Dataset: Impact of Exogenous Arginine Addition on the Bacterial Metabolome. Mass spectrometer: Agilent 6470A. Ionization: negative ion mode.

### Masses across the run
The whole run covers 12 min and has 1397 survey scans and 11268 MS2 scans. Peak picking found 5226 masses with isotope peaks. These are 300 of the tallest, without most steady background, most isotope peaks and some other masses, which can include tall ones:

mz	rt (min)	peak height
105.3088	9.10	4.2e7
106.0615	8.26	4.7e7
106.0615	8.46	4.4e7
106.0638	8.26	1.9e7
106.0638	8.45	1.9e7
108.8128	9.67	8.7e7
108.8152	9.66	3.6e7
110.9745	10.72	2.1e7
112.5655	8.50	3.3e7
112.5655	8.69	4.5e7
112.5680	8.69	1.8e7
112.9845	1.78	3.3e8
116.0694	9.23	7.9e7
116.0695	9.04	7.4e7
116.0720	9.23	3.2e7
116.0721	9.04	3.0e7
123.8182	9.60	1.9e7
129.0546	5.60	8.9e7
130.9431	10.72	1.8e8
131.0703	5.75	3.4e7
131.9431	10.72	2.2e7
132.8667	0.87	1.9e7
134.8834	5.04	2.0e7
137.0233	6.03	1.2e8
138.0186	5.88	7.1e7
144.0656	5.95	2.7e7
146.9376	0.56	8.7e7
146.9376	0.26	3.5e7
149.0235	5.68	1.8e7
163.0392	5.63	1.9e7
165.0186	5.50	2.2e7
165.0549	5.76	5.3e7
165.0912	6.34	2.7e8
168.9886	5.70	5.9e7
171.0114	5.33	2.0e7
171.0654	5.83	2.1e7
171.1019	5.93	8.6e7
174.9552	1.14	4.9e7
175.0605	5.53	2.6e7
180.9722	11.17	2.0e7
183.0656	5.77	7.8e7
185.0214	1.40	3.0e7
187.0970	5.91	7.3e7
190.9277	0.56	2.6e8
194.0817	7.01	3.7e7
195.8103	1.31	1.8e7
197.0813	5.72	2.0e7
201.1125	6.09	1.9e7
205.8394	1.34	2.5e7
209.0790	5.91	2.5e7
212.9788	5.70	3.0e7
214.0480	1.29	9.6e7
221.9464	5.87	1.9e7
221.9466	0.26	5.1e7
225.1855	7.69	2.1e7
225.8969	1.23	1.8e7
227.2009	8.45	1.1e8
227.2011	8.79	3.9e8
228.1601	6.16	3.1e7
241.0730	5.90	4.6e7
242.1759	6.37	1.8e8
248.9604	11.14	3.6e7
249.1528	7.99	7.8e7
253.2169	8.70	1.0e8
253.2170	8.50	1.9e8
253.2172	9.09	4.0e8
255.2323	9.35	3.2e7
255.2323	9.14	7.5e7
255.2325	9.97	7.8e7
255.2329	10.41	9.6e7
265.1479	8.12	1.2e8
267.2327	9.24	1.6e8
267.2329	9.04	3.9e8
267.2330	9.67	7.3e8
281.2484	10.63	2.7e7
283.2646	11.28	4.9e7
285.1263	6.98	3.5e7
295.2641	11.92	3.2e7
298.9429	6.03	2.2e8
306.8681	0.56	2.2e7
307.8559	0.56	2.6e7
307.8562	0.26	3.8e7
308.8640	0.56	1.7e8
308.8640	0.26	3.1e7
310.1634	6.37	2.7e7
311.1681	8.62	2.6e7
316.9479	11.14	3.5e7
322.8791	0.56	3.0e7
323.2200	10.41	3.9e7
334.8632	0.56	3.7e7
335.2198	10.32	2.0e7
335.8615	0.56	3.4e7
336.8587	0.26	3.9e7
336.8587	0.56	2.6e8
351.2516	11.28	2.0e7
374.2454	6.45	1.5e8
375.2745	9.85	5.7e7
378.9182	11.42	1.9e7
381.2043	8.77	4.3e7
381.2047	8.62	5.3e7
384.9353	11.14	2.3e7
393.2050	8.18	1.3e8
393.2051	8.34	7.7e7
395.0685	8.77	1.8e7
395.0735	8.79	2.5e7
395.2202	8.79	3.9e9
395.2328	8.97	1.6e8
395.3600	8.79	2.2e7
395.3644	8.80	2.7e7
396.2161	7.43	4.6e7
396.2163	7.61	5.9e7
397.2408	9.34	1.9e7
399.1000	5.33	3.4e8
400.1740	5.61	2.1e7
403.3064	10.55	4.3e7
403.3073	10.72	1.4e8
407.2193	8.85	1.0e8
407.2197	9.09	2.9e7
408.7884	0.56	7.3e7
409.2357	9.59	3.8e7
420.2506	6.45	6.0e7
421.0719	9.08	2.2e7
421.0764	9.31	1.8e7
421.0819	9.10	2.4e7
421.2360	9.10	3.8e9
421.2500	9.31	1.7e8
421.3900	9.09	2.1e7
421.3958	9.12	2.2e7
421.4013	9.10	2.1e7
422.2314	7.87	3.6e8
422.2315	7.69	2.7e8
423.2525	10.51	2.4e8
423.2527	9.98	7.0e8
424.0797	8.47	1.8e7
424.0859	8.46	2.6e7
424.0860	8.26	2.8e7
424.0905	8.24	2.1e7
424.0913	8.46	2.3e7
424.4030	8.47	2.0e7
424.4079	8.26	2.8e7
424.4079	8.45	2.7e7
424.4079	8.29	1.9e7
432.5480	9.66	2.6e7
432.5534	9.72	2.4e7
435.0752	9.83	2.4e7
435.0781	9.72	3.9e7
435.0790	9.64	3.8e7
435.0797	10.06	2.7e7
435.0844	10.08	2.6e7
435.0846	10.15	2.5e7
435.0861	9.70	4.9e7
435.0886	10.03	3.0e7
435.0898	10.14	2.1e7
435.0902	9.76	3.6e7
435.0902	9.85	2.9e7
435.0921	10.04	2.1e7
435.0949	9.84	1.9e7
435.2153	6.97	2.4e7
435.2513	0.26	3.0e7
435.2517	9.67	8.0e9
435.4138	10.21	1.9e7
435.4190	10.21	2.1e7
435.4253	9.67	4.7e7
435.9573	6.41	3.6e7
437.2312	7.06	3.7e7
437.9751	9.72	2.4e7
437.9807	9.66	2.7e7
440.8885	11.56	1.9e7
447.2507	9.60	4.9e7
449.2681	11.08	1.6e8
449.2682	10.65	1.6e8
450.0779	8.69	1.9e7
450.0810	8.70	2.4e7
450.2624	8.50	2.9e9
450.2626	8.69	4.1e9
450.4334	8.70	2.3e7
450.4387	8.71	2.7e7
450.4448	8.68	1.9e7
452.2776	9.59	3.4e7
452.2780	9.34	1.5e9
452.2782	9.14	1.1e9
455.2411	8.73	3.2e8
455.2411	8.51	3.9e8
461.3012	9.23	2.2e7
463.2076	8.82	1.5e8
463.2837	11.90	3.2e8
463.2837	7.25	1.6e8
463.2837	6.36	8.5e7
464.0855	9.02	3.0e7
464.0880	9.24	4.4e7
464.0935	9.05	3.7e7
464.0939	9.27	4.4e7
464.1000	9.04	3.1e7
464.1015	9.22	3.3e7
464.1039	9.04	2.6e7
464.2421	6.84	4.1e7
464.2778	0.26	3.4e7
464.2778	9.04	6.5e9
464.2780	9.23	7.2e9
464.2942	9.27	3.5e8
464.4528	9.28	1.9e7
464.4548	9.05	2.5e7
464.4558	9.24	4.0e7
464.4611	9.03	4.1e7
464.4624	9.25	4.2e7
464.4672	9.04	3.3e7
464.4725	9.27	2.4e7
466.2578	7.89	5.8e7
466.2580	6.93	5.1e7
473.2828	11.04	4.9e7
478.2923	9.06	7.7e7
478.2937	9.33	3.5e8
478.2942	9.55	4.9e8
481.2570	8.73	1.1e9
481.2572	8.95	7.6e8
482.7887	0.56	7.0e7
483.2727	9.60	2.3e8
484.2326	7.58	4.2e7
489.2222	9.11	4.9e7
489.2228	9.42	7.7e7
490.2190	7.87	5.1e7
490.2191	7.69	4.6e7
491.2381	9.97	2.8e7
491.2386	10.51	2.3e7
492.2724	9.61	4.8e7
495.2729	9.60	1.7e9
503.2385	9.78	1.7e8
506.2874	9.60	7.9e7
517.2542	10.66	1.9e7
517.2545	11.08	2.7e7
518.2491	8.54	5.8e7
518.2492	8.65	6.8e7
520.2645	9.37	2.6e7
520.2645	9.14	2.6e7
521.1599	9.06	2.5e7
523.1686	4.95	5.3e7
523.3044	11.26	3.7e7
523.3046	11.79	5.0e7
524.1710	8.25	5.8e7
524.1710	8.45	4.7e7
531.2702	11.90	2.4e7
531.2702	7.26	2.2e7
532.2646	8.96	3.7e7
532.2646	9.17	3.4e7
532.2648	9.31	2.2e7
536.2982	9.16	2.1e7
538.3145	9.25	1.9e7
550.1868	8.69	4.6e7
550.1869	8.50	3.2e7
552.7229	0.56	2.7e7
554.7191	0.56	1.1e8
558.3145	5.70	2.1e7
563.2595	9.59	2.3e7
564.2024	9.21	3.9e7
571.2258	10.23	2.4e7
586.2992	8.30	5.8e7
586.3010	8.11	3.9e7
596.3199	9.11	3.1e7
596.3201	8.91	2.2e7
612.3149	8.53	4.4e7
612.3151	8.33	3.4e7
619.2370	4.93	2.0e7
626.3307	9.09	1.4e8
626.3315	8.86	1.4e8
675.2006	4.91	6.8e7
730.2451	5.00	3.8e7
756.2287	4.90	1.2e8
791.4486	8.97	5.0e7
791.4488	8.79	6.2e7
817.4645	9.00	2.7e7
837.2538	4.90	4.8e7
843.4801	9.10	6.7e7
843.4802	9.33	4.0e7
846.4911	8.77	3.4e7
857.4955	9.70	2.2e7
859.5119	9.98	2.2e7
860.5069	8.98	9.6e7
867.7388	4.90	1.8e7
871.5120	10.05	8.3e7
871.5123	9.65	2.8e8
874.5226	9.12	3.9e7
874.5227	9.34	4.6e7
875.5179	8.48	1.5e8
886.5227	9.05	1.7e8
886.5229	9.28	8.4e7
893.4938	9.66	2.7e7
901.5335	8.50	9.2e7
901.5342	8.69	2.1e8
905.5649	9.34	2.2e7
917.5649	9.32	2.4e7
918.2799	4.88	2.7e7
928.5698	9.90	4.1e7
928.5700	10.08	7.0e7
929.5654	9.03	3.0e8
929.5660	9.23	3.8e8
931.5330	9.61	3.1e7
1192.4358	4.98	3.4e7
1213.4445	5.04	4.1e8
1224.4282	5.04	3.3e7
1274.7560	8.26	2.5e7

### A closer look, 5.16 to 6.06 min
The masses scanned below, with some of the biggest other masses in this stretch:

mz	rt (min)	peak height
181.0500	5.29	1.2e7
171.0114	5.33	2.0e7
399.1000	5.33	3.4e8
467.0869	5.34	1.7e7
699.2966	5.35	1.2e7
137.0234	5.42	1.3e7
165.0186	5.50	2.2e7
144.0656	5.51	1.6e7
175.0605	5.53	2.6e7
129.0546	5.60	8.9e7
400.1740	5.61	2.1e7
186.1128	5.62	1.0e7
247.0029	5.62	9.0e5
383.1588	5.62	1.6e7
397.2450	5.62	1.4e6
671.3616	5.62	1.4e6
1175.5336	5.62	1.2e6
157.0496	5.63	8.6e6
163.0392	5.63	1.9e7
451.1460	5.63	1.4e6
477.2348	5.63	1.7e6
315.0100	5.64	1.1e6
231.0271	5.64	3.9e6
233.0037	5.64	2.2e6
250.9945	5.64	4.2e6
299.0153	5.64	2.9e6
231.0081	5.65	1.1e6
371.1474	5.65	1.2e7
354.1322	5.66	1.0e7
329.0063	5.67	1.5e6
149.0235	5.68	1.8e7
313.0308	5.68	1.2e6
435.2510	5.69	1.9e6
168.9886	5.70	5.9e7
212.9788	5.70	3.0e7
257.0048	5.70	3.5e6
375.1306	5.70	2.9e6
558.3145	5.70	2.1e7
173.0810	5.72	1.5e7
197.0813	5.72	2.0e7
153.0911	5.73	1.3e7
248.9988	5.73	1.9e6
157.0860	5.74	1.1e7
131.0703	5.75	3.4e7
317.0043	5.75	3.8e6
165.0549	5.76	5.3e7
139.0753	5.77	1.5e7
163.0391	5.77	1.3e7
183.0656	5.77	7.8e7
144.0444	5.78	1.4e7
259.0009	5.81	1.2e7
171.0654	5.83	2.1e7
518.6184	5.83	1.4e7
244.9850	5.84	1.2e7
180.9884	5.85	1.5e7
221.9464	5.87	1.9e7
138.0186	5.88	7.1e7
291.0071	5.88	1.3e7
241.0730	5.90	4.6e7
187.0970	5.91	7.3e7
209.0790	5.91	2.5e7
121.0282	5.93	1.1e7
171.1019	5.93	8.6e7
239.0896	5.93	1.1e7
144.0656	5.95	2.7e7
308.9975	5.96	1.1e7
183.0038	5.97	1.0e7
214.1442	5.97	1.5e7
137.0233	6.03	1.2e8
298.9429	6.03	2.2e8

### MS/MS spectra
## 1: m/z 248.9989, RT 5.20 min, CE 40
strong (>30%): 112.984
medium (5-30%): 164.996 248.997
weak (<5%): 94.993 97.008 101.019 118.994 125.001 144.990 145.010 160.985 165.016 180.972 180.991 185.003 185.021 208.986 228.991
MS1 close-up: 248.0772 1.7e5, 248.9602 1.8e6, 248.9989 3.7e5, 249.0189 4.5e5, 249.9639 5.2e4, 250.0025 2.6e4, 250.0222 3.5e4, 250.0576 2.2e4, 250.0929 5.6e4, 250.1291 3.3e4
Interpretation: Best ion formula, uncertain: C7H3F6O3-. This scan alone may not settle the call. The spectrum may be mixed.
Peaks:
- 101.019 = C5H3F2- loss of C2F4O3
- 112.984 = C2F3O2- loss of C5H3F3O
- 118.994 = C4HF2O2- loss of C3H2F4O
- 164.996 = C6HF4O- loss of CH2F2O2
- 228.991 = C7H2F5O3- loss of HF
- 248.997 = C7H3F6O3- (precursor)

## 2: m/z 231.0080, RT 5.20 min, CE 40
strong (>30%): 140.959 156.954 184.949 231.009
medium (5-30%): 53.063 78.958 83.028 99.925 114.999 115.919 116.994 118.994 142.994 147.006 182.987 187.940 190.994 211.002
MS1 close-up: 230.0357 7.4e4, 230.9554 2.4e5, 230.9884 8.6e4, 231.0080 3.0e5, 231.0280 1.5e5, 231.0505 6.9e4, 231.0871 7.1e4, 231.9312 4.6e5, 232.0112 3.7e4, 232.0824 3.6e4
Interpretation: Reads as inorganic or metal-containing ion. This scan alone may not settle the call. The spectrum may be mixed.

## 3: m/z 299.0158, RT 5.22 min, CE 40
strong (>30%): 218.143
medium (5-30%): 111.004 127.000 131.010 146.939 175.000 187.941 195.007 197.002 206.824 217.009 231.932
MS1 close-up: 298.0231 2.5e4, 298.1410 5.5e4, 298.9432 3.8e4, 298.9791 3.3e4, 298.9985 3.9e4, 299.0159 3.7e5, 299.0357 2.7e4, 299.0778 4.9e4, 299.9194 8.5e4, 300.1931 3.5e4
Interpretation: Composition C8H6F7O4-; not identified further. This scan alone may not settle the call. Much of the strong signal is not assigned to this ion.

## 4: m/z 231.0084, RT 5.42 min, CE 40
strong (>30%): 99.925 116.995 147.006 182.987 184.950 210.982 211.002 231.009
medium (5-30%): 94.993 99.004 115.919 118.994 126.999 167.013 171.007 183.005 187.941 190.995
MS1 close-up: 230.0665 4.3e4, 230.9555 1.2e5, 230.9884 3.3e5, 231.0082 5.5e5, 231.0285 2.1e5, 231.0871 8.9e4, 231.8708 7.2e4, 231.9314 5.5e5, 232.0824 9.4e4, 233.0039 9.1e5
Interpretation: Best ion formula, uncertain: C7H4F5O3-. This ion alone may not settle the call. The spectrum may be mixed.
Peaks:
- 99.004 = C5HF2- loss of C2H3F3O3
- 116.995 = C5F3- loss of C2H4F2O3
- 118.994 = C4HF2O2- loss of C3H3F3O
- 171.007 = C5H3F4O2- loss of C2HFO
- 182.987 = C6F5O- loss of CH4O2
- 211.002 = C7H3F4O3- loss of HF
- 231.009 = C7H4F5O3- (precursor)

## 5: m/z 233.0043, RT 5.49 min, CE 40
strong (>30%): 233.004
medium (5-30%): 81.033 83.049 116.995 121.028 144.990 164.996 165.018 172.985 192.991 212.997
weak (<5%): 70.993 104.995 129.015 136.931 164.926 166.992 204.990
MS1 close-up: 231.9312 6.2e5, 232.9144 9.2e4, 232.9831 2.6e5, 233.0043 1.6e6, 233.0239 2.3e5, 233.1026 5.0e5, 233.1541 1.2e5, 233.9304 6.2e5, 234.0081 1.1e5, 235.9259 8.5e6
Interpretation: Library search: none. No confident formula. Losses from the precursor: HF to 212.997.

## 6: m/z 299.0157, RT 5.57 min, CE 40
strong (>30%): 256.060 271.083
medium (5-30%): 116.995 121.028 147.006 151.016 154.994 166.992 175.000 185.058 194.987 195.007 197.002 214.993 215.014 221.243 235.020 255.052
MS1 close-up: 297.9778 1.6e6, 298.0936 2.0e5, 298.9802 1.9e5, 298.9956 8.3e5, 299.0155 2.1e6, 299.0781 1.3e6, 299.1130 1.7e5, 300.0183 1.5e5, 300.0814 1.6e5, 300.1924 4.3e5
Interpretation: Composition C8H6F7O4-; not identified further. This scan alone may not settle the call. The spectrum may be mixed.

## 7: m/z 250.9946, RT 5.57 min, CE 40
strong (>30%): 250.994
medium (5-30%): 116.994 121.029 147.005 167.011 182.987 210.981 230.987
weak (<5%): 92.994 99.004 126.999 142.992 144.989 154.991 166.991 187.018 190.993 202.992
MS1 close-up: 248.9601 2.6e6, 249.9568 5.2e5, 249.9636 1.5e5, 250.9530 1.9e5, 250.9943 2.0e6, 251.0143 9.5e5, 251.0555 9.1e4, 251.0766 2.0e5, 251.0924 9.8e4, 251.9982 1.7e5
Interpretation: Best ion formula, uncertain: C7H2F7O2-.
Peaks:
- 92.994 = C3F3- loss of C4H2F4O2
- 99.004 = C5HF2- loss of C2HF5O2
- 116.994 = C5F3- loss of C2H2F4O2
- 142.992 = C4F5- loss of C3H2F2O2
- 154.991 = C5F5- loss of C2H2F2O2
- 166.991 = C6F5- loss of CH2F2O2
- 190.993 = C5HF6O- loss of C2HFO
- 202.992 = C6HF6O- loss of CHFO
- 230.987 = C7HF6O2- loss of HF
- 250.994 = C7H2F7O2- (precursor)

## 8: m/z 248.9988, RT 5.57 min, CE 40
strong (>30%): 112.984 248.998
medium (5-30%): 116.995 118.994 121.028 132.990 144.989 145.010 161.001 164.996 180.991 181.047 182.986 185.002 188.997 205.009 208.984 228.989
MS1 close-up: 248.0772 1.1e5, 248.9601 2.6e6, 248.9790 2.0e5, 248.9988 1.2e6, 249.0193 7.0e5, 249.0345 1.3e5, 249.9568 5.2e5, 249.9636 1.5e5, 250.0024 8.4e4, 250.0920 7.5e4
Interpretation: Best ion formula, uncertain: C7H3F6O3-. This scan alone may not settle the call. The spectrum may be mixed.
Peaks:
- 112.984 = C2F3O2- loss of C5H3F3O
- 116.995 = C5F3- loss of C2H3F3O3
- 118.994 = C4HF2O2- loss of C3H2F4O
- 132.990 = C5F3O- loss of C2H3F3O2
- 164.996 = C6HF4O- loss of CH2F2O2
- 180.991 = C6HF4O2- loss of CH2F2O
- 182.986 = C6F5O- loss of CH3FO2
- 188.997 = C5H2F5O2- loss of C2HFO
- 205.009 = C6H3F6O- loss of CO2
- 248.998 = C7H3F6O3- (precursor)

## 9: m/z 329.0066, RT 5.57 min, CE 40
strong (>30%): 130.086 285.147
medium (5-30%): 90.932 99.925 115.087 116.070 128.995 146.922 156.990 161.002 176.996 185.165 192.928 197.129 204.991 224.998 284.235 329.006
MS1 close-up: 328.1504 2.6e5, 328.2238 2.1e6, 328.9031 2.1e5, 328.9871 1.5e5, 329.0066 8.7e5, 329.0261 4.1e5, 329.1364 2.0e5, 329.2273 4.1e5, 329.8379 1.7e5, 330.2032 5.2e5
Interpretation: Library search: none. No confident formula. The spectrum may be mixed.

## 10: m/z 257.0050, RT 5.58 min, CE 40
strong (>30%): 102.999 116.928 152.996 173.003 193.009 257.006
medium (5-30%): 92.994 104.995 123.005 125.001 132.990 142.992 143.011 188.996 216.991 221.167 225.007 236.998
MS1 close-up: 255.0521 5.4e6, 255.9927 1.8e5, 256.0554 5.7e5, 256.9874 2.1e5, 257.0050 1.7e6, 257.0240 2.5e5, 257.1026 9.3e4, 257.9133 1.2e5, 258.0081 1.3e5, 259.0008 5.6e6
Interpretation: Best ion formula, uncertain: C6H4F7O3-.
Peaks:
- 92.994 = C3F3- loss of C3H4F4O3
- 102.999 = C4HF2O-
- 104.995 = C4F3-
- 123.005 = C4H2F3O- loss of C2H2F4O2
- 132.990 = C5F3O-
- 142.992 = C4F5- loss of C2H4F2O3
- 143.011 = C4H3F4O- loss of C2HF3O2
- 152.996 = C5HF4O-
- 173.003 = C5H2F5O- loss of CH2F2O2
- 188.996 = C5H2F5O2- loss of CH2F2O
- 193.009 = C5H3F6O- loss of CHFO2
- 236.998 = C6H3F6O3- loss of HF
- 257.006 = C6H4F7O3- (precursor)

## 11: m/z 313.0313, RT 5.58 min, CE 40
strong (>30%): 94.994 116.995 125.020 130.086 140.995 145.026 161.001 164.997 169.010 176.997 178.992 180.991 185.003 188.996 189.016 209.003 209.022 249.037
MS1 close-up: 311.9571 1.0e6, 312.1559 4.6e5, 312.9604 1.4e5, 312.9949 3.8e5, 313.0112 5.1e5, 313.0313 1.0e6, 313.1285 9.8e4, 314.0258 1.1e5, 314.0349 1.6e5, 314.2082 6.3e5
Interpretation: Best ion formula, uncertain: C9H8F7O4-. This ion alone may not settle the call. The spectrum may be mixed.
Peaks:
- 116.995 = C5F3-
- 125.020 = C7H3F2-
- 145.026 = C7H4F3-
- 189.016 = C5H5F4O3- loss of C4H3F3O

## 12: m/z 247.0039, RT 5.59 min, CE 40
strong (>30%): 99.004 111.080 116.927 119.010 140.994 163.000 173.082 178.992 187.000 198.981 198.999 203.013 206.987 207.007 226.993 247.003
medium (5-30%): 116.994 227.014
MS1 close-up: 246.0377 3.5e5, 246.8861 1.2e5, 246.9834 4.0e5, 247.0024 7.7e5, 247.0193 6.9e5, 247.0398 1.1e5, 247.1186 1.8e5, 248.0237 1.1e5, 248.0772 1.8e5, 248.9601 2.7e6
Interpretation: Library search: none. No confident formula. Losses from the precursor: CO2 to 203.013, CH4S to 198.999. The spectrum may be mixed.

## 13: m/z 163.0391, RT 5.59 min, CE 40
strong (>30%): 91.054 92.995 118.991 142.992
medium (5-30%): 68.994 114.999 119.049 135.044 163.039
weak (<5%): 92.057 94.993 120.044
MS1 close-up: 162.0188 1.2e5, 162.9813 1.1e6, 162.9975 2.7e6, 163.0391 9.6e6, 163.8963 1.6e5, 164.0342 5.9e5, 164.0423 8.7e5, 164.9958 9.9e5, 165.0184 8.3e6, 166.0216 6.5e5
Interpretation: Likely formula C9H8O3 ([M-H]-, ion C9H7O3-). Much of the strong signal is not assigned to this ion.

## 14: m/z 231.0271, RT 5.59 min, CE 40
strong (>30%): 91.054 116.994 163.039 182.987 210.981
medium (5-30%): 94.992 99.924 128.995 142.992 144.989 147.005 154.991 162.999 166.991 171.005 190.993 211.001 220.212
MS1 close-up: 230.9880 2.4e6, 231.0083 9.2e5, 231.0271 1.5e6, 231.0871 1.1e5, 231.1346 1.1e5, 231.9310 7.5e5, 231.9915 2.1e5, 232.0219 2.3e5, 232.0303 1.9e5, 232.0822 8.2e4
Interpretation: Appears at about the same time as scan 13, and together they fit one molecule, C9H8O3, as [M-H]- there and [M-H+HCOONa]- here. So this ion is probably C10H8NaO5-.
Peaks:
- 91.054 = C7H7- loss of C3HNaO5
- 147.005 = C6H4NaO3- loss of C4H4O2
- 163.039 = C9H7O3- loss of CHNaO2

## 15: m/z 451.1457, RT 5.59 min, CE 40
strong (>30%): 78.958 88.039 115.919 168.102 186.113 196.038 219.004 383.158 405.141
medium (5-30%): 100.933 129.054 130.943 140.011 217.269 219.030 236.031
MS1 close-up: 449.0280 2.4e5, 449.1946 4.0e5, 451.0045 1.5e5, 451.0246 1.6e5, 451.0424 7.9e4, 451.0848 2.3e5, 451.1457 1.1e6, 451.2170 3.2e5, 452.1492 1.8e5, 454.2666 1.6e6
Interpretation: Best ion formula, uncertain: C19H23N4O9-. This ion alone may not settle the call.
Peaks:
- 129.054 = C6H9O3-
- 168.102 = C9H14NO2-
- 186.113 = C9H16NO3-
- 236.031 = C9H6N3O5-
- 405.141 = C18H21N4O7- loss of CH2O2

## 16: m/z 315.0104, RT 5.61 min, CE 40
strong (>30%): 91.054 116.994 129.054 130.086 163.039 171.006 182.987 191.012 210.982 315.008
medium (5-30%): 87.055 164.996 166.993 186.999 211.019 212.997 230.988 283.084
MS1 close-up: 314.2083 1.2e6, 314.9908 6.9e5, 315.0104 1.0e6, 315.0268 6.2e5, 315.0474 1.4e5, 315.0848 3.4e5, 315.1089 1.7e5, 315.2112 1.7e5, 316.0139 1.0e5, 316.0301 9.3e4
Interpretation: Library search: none. No confident formula. The spectrum may be mixed.

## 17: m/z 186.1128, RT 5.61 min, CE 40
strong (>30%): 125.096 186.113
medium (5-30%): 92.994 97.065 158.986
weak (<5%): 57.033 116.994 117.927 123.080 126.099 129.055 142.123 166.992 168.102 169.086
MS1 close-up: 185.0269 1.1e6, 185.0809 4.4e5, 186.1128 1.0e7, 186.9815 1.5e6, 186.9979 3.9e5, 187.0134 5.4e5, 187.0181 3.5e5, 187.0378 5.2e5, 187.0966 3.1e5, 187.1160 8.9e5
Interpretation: Likely formula C9H17NO3 ([M-H]-, ion C9H16NO3-).
Peaks:
- 97.065 = C6H9O- loss of C3H7NO2
- 123.080 = C8H11O- loss of CH5NO2
- 125.096 = C8H13O- loss of CH3NO2
- 129.055 = C6H9O3- loss of C3H7N
- 142.123 = C8H16NO- loss of CO2
- 186.113 = C9H16NO3- (precursor)

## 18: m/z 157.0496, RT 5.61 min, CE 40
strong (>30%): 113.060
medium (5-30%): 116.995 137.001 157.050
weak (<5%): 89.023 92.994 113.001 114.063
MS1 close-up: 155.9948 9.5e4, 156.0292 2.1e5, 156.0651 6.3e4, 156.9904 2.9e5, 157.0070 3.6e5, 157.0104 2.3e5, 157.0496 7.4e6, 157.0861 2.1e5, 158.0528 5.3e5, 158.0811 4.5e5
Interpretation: Likely formula C7H10O4 ([M-H]-, ion C7H9O4-).
Peaks:
- 113.060 = C6H9O2- loss of CO2
- 157.050 = C7H9O4- (precursor)

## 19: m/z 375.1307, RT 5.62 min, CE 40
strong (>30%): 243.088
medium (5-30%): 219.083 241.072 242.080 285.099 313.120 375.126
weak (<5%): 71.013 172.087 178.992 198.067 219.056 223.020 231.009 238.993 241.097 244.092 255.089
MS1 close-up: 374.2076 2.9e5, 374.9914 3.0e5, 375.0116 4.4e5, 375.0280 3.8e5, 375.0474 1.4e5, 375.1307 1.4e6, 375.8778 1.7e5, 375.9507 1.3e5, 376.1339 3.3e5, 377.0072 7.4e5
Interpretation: Likely formula C17H20N4O6 ([M-H]-, ion C17H19N4O6-).
Peaks:
- 243.088 = C12H11N4O2- loss of C5H8O4
- 375.126 = C17H19N4O6- (precursor)

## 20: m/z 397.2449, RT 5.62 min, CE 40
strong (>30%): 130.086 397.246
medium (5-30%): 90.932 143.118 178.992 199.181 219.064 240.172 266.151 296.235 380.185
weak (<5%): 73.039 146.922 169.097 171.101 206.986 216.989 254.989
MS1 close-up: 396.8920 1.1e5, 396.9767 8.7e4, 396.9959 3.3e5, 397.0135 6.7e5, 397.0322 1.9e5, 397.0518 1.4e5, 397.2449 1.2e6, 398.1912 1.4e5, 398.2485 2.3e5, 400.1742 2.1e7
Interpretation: Best ion formula, uncertain: C19H33N4O5-. The spectrum may be mixed.
Peaks:
- 73.039 = C2H5N2O-
- 130.086 = C6H12NO2-
- 143.118 = C7H15N2O-
- 169.097 = C8H13N2O2-
- 171.101 = C9H15O3-
- 199.181 = C11H23N2O- loss of C8H10N2O4
- 266.151 = C13H20N3O3- loss of C6H13NO2
- 397.246 = C19H33N4O5- (precursor)

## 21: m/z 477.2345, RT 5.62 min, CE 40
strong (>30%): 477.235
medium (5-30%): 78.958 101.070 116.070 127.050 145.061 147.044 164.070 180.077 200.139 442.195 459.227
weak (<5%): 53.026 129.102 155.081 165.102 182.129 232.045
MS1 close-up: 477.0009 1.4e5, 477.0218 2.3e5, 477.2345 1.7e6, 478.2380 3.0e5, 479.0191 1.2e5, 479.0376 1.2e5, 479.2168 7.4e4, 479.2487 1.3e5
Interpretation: Likely formula C23H34N4O7 ([M-H]-, ion C23H33N4O7-). This scan alone may not settle the call.
Structure candidates for C23H34N4O7 [M-H]-, most likely first:
- Asp-Phe-Val-Val, CC(C)C(NC(=O)C(NC(=O)C(Cc1ccccc1)NC(=O)C(N)CC(=O)O)C(C)C)C(=O)O, p=12%
- none of these, p=88%
Peaks:
- 127.050 = C5H7N2O2-
- 129.102 = C6H13N2O-
- 145.061 = C5H9N2O3-
- 147.044 = C9H7O2-
- 164.070 = C9H10NO2-
- 165.102 = C9H13N2O-
- 180.077 = C8H10N3O2-
- 182.129 = C9H16N3O-
- 200.139 = C9H18N3O2-
- 232.045 = C8H10NO7-
- 442.195 = C23H28N3O6- loss of H2O + NH3
- 477.235 = C23H33N4O7- (precursor)

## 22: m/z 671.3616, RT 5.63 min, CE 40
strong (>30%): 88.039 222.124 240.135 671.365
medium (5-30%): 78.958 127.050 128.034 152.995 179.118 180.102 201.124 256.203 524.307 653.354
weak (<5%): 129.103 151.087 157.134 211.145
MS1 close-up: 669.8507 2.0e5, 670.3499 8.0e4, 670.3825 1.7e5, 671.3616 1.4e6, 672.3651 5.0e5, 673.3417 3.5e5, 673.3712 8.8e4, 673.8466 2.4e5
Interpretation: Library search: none. No confident formula.

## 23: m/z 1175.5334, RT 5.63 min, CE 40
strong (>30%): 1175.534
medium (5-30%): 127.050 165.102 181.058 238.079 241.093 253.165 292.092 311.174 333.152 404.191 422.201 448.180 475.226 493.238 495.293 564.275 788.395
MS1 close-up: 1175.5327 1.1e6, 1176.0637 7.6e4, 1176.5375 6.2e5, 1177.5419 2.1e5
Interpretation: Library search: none. No confident formula.

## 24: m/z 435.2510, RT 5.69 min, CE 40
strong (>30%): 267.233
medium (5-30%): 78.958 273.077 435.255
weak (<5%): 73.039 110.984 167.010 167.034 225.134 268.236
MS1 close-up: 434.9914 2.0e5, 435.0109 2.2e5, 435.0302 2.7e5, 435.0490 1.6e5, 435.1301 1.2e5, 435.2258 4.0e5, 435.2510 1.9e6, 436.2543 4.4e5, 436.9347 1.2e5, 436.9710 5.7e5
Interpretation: [M-H]- of LPA 18:1, C21H41O7P.
Peaks:
- 78.958 = O3P-
- 110.984 = CH4O4P-
- 167.010 = C4H8O5P-
- 267.233 = C17H31O2- loss of C4H9O5P

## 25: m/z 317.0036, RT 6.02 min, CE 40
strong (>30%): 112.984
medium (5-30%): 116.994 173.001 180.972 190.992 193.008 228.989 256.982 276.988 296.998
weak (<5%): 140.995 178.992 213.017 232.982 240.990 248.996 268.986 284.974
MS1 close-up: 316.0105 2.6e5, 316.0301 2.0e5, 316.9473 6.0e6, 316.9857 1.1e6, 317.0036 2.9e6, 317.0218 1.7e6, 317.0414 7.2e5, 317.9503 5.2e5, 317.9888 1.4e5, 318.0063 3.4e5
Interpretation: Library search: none. No confident formula. The spectrum may be mixed.

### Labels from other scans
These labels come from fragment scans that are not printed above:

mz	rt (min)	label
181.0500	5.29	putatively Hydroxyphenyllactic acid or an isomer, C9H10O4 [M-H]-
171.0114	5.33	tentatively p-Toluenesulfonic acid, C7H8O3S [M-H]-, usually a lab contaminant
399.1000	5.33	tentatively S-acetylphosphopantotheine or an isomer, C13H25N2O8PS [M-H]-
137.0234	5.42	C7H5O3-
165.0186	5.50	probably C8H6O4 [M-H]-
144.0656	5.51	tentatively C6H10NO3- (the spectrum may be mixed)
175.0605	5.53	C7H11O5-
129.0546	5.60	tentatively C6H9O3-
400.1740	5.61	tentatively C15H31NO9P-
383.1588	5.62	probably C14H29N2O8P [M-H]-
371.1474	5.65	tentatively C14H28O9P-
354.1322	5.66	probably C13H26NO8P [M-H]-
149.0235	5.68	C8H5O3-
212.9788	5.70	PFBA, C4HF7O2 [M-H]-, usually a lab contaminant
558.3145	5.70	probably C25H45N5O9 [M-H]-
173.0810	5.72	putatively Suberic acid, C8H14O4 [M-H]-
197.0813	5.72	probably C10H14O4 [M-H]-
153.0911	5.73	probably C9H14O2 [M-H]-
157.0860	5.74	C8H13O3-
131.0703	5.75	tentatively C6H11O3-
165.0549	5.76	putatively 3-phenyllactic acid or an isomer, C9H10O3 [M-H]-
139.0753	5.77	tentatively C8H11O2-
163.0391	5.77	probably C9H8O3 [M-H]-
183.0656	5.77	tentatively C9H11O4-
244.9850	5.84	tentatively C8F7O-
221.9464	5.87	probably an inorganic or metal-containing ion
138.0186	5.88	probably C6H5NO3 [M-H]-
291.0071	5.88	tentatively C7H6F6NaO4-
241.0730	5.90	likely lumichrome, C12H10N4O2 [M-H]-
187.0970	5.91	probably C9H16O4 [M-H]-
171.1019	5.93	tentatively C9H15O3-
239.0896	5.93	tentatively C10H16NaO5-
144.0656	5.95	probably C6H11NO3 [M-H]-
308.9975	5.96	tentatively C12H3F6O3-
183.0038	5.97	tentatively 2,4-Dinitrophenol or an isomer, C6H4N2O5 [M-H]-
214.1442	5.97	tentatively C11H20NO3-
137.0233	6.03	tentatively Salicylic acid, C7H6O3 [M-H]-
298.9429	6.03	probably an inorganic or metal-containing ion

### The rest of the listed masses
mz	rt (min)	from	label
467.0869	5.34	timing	probably [M-H+HCOONa]- of the molecule that gives 399.1000 (tentatively S-acetylphosphopantotheine or an isomer)
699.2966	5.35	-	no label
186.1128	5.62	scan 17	probably C9H17NO3 [M-H]-
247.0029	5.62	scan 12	no label
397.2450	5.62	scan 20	tentatively C19H33N4O5- (the spectrum may be mixed)
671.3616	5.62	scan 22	no label
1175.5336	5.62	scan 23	no label
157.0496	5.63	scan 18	probably C7H10O4 [M-H]-
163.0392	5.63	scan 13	probably C9H8O3 [M-H]- (the spectrum may be mixed)
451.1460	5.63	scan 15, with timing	tentatively C19H23N4O9-, though it may just be [M-H+HCOONa]- of the molecule that gives 383.1588 (C14H29N2O8P)
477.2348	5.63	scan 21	probably C23H34N4O7 [M-H]-
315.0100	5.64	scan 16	no label
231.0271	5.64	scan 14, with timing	probably [M-H+HCOONa]- of the molecule that gives 163.0392 (C9H8O3)
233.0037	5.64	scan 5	no label
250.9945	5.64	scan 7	tentatively C7H2F7O2-
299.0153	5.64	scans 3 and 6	probably C8H6F7O4- (the spectrum may be mixed)
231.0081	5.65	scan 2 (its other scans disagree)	probably an inorganic or metal-containing ion
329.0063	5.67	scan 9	no label
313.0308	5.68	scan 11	tentatively C9H8F7O4- (the spectrum may be mixed)
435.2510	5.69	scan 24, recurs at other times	LPA 18:1, C21H41O7P [M-H]- (perhaps background, or a peak's tail)
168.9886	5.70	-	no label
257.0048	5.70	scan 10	tentatively C6H4F7O3-
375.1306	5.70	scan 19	probably C17H20N4O6 [M-H]-
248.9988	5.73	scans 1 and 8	tentatively C7H3F6O3- (the spectrum may be mixed)
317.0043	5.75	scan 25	no label
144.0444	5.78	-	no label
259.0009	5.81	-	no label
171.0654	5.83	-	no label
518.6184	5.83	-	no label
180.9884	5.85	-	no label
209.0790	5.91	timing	probably [M+Na-2H]- of the molecule that gives 187.0970 (C9H16O4)
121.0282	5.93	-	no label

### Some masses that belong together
- At 5.33 min, 2 masses probably come from one molecule, tentatively S-acetylphosphopantotheine or an isomer (C13H25N2O8PS): 399.1000 [M-H]- and 467.0869 [M-H+HCOONa]-.
- At 5.63 min, 2 masses probably come from one molecule, C9H8O3: 163.0392 [M-H]- and 231.0271 [M-H+HCOONa]-.
- At 5.91 min, 2 masses probably come from one molecule, C9H16O4: 187.0970 [M-H]- and 209.0790 [M+Na-2H]-.